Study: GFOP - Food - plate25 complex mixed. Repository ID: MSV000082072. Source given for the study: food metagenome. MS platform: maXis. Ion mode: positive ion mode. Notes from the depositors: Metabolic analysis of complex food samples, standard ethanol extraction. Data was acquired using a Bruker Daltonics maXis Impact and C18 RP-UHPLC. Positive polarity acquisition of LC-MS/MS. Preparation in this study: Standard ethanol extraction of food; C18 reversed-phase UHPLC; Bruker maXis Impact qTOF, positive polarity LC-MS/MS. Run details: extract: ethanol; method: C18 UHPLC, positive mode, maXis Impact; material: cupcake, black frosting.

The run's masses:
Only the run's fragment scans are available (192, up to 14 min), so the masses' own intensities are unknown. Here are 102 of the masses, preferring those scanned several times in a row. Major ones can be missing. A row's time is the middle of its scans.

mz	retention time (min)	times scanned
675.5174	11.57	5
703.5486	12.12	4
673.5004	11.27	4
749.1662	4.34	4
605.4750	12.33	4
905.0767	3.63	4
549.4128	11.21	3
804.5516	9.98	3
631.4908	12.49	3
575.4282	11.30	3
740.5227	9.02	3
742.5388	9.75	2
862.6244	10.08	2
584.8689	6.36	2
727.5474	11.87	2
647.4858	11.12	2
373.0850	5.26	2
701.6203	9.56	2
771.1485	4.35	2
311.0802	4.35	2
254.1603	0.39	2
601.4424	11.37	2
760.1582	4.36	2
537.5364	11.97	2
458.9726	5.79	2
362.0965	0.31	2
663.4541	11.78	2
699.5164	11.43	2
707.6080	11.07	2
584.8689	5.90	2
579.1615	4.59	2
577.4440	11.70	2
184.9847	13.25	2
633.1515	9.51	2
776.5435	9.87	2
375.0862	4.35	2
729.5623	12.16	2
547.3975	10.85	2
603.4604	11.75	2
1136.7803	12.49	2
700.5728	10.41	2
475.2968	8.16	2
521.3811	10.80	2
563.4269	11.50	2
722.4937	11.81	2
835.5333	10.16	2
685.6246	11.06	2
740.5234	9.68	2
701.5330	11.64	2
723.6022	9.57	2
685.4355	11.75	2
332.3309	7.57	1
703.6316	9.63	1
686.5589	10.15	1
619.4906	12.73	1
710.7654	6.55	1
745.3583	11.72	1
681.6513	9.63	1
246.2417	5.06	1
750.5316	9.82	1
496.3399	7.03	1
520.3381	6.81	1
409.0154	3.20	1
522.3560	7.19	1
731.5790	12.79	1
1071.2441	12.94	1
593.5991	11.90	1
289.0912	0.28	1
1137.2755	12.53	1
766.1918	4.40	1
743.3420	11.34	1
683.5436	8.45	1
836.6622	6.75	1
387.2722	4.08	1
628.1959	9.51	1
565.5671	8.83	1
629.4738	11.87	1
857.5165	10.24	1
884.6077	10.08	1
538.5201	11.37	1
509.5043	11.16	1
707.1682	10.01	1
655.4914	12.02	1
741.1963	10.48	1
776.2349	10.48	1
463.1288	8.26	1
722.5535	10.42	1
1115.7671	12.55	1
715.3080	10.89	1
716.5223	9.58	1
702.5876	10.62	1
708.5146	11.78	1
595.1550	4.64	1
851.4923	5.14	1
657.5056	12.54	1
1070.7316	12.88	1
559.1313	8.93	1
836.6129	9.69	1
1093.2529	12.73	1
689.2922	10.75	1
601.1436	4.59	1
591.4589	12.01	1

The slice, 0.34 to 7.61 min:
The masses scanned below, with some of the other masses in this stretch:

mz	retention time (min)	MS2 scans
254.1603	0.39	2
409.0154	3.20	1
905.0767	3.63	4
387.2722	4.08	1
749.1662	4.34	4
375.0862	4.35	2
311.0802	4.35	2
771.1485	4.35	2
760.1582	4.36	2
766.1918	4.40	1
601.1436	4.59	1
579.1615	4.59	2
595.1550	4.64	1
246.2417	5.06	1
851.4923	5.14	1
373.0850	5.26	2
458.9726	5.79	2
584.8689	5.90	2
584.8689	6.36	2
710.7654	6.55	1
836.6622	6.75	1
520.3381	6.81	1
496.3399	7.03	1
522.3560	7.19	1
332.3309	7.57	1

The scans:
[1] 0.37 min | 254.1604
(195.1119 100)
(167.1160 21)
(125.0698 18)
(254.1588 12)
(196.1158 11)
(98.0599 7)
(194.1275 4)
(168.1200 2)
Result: Tentatively Verpacamide A, NC(N)=NCCCC1NC(=O)C2CCCN2C1=O or a related isomer (C11H19N5O2, [M+H]+). Estimated probability 0.59. Likely class: Carboxylic acids and derivatives.
Annotated peaks:
  98.0599: C5H8NO+
  125.0698: C6H9N2O+
  167.1160: C7H13N5+•
  195.1119: C10H15N2O2+ loss of CH5N3
  254.1588: precursor

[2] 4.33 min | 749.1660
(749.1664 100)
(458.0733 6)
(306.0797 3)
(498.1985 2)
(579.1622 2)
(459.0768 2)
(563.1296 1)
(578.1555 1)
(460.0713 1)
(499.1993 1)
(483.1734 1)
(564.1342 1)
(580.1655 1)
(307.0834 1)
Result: Composition C37H37N2O9S3+; not identified further. Estimated probability 1.00. Likely class: Benzene and substituted derivatives.

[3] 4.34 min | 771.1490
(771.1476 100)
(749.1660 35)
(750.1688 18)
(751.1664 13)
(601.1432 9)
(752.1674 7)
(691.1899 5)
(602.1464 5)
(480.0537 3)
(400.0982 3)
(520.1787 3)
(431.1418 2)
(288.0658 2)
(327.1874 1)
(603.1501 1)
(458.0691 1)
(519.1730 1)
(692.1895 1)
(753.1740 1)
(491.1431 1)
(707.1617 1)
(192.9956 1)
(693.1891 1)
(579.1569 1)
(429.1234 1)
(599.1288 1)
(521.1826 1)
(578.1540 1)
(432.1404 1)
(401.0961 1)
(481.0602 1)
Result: Composition C37H36N2NaO9S3+; not identified further. This ion alone may not settle the call.

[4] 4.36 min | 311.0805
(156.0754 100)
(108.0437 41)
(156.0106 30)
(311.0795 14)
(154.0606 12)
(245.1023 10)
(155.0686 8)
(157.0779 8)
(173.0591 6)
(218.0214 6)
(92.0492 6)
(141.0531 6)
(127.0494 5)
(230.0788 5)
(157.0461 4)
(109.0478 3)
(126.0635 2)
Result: Likely Sulfadimethoxine, COc1cc(NS(=O)(=O)c2ccc(N)cc2)nc(OC)n1 (C12H14N4O4S, [M+H]+). Estimated probability 0.78. Likely class: Benzene and substituted derivatives.
Annotated peaks:
  92.0492: C6H6N+
  108.0437: C6H6NO+
  127.0494: C5H7N2O2+
  154.0606: C6H8N3O2+
  156.0106: C6H6NO2S+
  156.0754: C6H10N3O2+
  218.0214: C6H8N3O4S+ loss of C6H7N
  245.1023: C12H13N4O2+ loss of H2O2S
  311.0795: precursor
Structure candidates for C12H14N4O4S [M+H]+, most likely first:
  Sulfadimethoxine, COc1cc(NS(=O)(=O)c2ccc(N)cc2)nc(OC)n1 (78%)
  sulphamoprine, COc1cc(OC)nc(NS(=O)(=O)c2ccc(N)cc2)n1 (9%)
  Sulfadoxine, COc1ncnc(NS(=O)(=O)c2ccc(N)cc2)c1OC (5%)
  other (8%)

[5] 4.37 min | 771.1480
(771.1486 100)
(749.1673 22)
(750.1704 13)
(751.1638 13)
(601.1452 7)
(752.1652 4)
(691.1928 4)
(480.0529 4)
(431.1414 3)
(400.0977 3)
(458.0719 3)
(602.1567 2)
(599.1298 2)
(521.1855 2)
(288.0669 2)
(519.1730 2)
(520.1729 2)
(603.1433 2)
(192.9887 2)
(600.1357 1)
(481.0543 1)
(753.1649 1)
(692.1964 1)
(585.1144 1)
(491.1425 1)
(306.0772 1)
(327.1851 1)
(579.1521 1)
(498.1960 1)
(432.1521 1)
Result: Composition C37H36N2NaO9S3+; not identified further. This ion alone may not settle the call.

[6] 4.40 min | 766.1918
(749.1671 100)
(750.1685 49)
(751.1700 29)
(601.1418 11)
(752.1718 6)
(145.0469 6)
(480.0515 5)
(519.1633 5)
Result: Ion formula probably C37H40N3O9S3+. This ion alone may not settle the call. Estimated probability 0.66.
Annotated peaks:
  749.1671: C37H37N2O9S3+ loss of NH3

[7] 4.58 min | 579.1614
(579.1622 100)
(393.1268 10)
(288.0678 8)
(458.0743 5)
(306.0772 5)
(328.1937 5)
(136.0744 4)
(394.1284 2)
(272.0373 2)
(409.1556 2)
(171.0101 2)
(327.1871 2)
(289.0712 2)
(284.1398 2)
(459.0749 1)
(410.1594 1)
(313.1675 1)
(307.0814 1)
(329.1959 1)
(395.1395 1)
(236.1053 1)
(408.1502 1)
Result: Composition C30H31N2O6S2+; not identified further. Estimated probability 0.93. Likely class: Benzene and substituted derivatives.
Annotated peaks:
  136.0744: C8H10NO+
  171.0101: C7H7O3S+
  236.1053: C16H14NO+
  272.0373: C14H10NO3S+
  288.0678: C15H14NO3S+
  579.1622: precursor

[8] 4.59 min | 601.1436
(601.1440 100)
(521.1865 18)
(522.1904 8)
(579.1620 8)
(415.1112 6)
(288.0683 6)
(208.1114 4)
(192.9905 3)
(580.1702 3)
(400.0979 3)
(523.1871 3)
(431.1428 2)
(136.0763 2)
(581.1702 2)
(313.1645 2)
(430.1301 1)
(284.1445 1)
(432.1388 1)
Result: Likely formula C30H30N2O6S2 ([M+Na]+, ion C30H30N2NaO6S2+). This ion alone may not settle the call. Estimated probability 0.81.
Annotated peaks:
  136.0763: C8H10NO+
  192.9905: C4H5N2O5S+
  521.1865: C30H30N2NaO3S+ loss of SO3
  601.1440: precursor

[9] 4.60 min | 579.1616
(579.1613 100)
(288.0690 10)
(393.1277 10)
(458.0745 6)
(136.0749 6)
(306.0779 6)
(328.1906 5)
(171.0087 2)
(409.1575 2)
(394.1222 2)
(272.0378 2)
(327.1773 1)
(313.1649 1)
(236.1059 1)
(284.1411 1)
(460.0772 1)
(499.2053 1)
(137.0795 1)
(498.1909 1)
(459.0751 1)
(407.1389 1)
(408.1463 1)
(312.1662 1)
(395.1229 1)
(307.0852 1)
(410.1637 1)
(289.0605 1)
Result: Comes out with scan 8, and the two masses fit one molecule, C30H30N2O6S2, as [M+Na]+ there and [M+H]+ here. So this ion is probably C30H31N2O6S2+.
Annotated peaks:
  136.0749: C8H10NO+
  236.1059: C16H14NO+
  272.0378: C14H10NO3S+
  284.1411: C21H18N+
  288.0690: C15H14NO3S+
  289.0605: C17H9N2O3+
  306.0779: C15H16NO4S+
  307.0852: C21H11N2O+
  328.1906: C20H26NO3+
  498.1909: C30H28NO6+ loss of H3NS2
  499.2053: C30H31N2O3S+ loss of SO3
  579.1613: precursor

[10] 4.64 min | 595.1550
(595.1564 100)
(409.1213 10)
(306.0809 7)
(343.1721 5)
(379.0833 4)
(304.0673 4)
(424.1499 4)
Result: Ion formula probably C30H31N2O7S2+. Estimated probability 0.61.
Annotated peaks:
  304.0673: C12H18NO4S2+
  306.0809: C12H20NO4S2+
  595.1564: precursor
Structure candidates, most likely first:
  CCNc1ccc(C(=C2C=CC(=O)C=C2S(=O)(=O)O)c2ccc(N(CC)Cc3cccc(S(=O)(=O)O)c3)cc2)cc1 as [M+H]+ (42%)
  CCNc1ccc(C(=C2C=CC(=O)C=C2S(=O)(=O)O)c2ccc(N(CC)Cc3cccc([S+](=O)(O)O)c3)cc2)cc1 as [M]+ (5%)
  other (53%)

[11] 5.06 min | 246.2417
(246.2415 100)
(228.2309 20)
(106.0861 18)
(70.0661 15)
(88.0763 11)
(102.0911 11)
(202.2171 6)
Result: Composition C14H32NO2+; not identified further. Estimated probability 1.00.
Annotated peaks:
  202.2171: C12H28NO+ loss of C2H4O
  228.2309: C14H30NO+ loss of H2O
  246.2415: precursor

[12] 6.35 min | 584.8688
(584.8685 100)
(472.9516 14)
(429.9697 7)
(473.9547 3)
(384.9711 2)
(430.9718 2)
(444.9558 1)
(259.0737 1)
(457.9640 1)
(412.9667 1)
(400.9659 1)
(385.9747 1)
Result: Reads as inorganic or metal-containing ion. Estimated probability 0.80.

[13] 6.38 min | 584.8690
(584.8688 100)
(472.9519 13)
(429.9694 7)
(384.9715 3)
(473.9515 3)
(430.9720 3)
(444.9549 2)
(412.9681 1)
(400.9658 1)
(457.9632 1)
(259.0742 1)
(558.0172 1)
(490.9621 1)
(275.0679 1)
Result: Reads as inorganic or metal-containing ion. Estimated probability 0.80.

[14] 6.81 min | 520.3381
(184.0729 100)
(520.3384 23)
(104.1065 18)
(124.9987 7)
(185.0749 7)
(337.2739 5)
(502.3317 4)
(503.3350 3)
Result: Level 3: LPC 18:2 | C26H50NO7P | [M+H]+.
Annotated peaks:
  104.1065: C5H14NO+
  124.9987: C2H6O4P+
  184.0729: C5H15NO4P+
  337.2739: C21H37O3+
  520.3384: precursor

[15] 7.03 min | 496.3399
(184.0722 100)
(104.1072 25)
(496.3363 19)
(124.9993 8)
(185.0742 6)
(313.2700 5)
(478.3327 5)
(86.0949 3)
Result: Lipid: LPC 16:0 (C24H50NO7P, [M+H]+).
Annotated peaks:
  104.1072: C5H14NO+
  124.9993: C2H6O4P+
  184.0722: C5H15NO4P+
  496.3363: precursor

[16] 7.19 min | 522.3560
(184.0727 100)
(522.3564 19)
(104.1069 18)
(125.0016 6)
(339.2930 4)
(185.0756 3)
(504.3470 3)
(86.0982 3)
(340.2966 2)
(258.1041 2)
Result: Level 3: LPC 18:1 | C26H52NO7P | [M+H]+.
Annotated peaks:
  104.1069: C5H14NO+
  184.0727: C5H15NO4P+
  522.3564: precursor

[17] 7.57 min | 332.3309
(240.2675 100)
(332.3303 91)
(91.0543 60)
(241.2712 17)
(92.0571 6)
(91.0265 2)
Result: Benzyl-dimethyl-tetradecylammonium, CCCCCCCCCCCCCC[N+](C)(C)Cc1ccccc1 or a close isomer (C23H42N, [M]+). Estimated probability 0.97.
Annotated peaks:
  91.0543: C7H7+
  240.2675: C16H34N+ loss of C7H8
  332.3303: precursor

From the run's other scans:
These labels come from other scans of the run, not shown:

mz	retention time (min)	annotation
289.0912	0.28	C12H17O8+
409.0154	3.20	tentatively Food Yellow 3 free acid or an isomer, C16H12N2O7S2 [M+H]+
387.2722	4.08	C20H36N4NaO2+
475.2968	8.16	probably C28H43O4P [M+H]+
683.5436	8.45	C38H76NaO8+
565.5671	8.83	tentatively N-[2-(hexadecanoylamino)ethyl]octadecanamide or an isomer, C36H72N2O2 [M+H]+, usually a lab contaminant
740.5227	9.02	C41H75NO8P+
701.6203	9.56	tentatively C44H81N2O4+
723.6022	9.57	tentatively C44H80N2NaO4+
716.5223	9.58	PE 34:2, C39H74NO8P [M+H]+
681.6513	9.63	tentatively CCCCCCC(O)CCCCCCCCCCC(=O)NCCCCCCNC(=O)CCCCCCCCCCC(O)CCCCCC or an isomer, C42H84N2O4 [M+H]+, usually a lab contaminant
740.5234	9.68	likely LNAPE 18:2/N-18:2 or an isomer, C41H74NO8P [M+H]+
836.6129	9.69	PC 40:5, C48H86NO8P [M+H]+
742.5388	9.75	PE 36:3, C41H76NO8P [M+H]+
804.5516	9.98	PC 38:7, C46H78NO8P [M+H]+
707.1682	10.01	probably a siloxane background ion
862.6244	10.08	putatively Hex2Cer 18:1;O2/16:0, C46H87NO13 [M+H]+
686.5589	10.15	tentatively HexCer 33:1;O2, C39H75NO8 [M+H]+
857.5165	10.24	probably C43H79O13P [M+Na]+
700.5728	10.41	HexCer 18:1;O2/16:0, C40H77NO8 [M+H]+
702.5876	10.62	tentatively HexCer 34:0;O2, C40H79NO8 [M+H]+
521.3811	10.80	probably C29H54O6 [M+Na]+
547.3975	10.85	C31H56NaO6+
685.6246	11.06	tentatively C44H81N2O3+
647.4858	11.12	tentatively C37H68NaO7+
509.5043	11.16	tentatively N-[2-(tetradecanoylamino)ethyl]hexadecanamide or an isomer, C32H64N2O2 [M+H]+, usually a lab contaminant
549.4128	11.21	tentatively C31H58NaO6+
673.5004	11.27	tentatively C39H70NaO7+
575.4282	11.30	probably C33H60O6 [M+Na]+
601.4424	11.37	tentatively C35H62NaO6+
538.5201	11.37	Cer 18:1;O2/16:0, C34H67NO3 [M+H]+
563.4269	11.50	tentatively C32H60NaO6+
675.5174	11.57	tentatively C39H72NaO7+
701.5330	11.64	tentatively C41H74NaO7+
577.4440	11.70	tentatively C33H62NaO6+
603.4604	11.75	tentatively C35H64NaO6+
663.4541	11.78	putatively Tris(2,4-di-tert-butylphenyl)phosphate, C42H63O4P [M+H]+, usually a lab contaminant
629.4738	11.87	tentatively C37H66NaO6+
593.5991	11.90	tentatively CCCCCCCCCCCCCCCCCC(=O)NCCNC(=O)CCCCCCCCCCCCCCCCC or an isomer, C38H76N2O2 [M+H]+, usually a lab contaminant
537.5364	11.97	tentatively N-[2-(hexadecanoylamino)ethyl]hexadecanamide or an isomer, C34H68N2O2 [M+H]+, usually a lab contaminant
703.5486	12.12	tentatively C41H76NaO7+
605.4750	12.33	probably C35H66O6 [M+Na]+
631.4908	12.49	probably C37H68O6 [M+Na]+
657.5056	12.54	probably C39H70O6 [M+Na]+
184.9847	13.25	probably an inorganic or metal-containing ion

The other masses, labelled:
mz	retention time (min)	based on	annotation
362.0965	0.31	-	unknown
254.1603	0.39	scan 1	tentatively Verpacamide A or an isomer, C11H19N5O2 [M+H]+
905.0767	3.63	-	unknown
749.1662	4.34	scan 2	C37H37N2O9S3+
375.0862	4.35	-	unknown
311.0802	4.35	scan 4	likely Sulfadimethoxine, C12H14N4O4S [M+H]+, often an added standard
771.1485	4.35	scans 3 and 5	probably C37H36N2NaO9S3+
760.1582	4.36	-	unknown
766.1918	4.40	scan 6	tentatively C37H40N3O9S3+
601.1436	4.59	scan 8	probably C30H30N2O6S2 [M+Na]+
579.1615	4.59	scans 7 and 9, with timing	probably [M+H]+ of the molecule that gives 601.1436 (C30H30N2O6S2)
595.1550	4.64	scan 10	tentatively C30H31N2O7S2+
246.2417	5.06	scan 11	C14H32NO2+
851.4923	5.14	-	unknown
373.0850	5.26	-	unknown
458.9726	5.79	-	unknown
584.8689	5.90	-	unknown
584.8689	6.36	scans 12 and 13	probably an inorganic or metal-containing ion
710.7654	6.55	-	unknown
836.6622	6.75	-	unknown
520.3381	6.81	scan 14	LPC 18:2, C26H50NO7P [M+H]+
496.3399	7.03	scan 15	LPC 16:0, C24H50NO7P [M+H]+
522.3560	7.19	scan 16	LPC 18:1, C26H52NO7P [M+H]+
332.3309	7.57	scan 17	Benzyl-dimethyl-tetradecylammonium or an isomer, C23H42N [M]+, usually a lab contaminant
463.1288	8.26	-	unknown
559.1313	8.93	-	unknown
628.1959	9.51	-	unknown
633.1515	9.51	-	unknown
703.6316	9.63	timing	probably [M+Na]+ of the molecule that gives 681.6513 (C42H84N2O4), usually a lab contaminant
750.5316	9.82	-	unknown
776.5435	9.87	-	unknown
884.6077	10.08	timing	probably [M+Na]+ of the molecule that gives 862.6244 (putatively Hex2Cer 18:1;O2/16:0)
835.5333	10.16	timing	probably [M+H]+ of the molecule that gives 857.5165 (C43H79O13P)
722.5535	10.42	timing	probably [M+Na]+ of the molecule that gives 700.5728 (HexCer 18:1;O2/16:0)
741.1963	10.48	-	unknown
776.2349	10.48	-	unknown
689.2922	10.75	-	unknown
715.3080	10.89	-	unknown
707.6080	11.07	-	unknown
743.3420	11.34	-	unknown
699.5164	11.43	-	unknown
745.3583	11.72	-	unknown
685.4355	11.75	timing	probably [M+Na]+ of the molecule that gives 663.4541 (putatively Tris(2,4-di-tert-butylphenyl)phosphate), usually a lab contaminant
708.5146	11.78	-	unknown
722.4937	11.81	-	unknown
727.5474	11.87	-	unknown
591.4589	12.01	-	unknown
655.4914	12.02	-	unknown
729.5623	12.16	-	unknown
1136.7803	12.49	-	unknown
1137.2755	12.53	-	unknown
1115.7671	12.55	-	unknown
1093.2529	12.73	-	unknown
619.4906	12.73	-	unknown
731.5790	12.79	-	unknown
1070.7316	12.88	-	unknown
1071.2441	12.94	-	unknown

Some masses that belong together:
- At 4.59 min, 2 masses probably come from one molecule, C30H30N2O6S2: 601.1436 [M+Na]+ and 579.1615 [M+H]+.
- At 9.63 min, 2 masses probably come from one molecule, tentatively CCCCCCC(O)CCCCCCCCCCC(=O)NCCCCCCNC(=O)CCCCCCCCCCC(O)CCCCCC or an isomer (C42H84N2O4), usually a lab contaminant: 681.6513 [M+H]+ and 703.6316 [M+Na]+.
- At 10.08 min, 2 masses probably come from one molecule, putatively Hex2Cer 18:1;O2/16:0 (C46H87NO13): 862.6244 [M+H]+ and 884.6077 [M+Na]+.
- At 10.24 min, 2 masses probably come from one molecule, C43H79O13P: 857.5165 [M+Na]+ and 835.5333 [M+H]+.
- At 10.41 min, 2 masses probably come from one molecule, HexCer 18:1;O2/16:0 (C40H77NO8): 700.5728 [M+H]+ and 722.5535 [M+Na]+.
- At 11.78 min, 2 masses probably come from one molecule, putatively Tris(2,4-di-tert-butylphenyl)phosphate (C42H63O4P), usually a lab contaminant: 663.4541 [M+H]+ and 685.4355 [M+Na]+.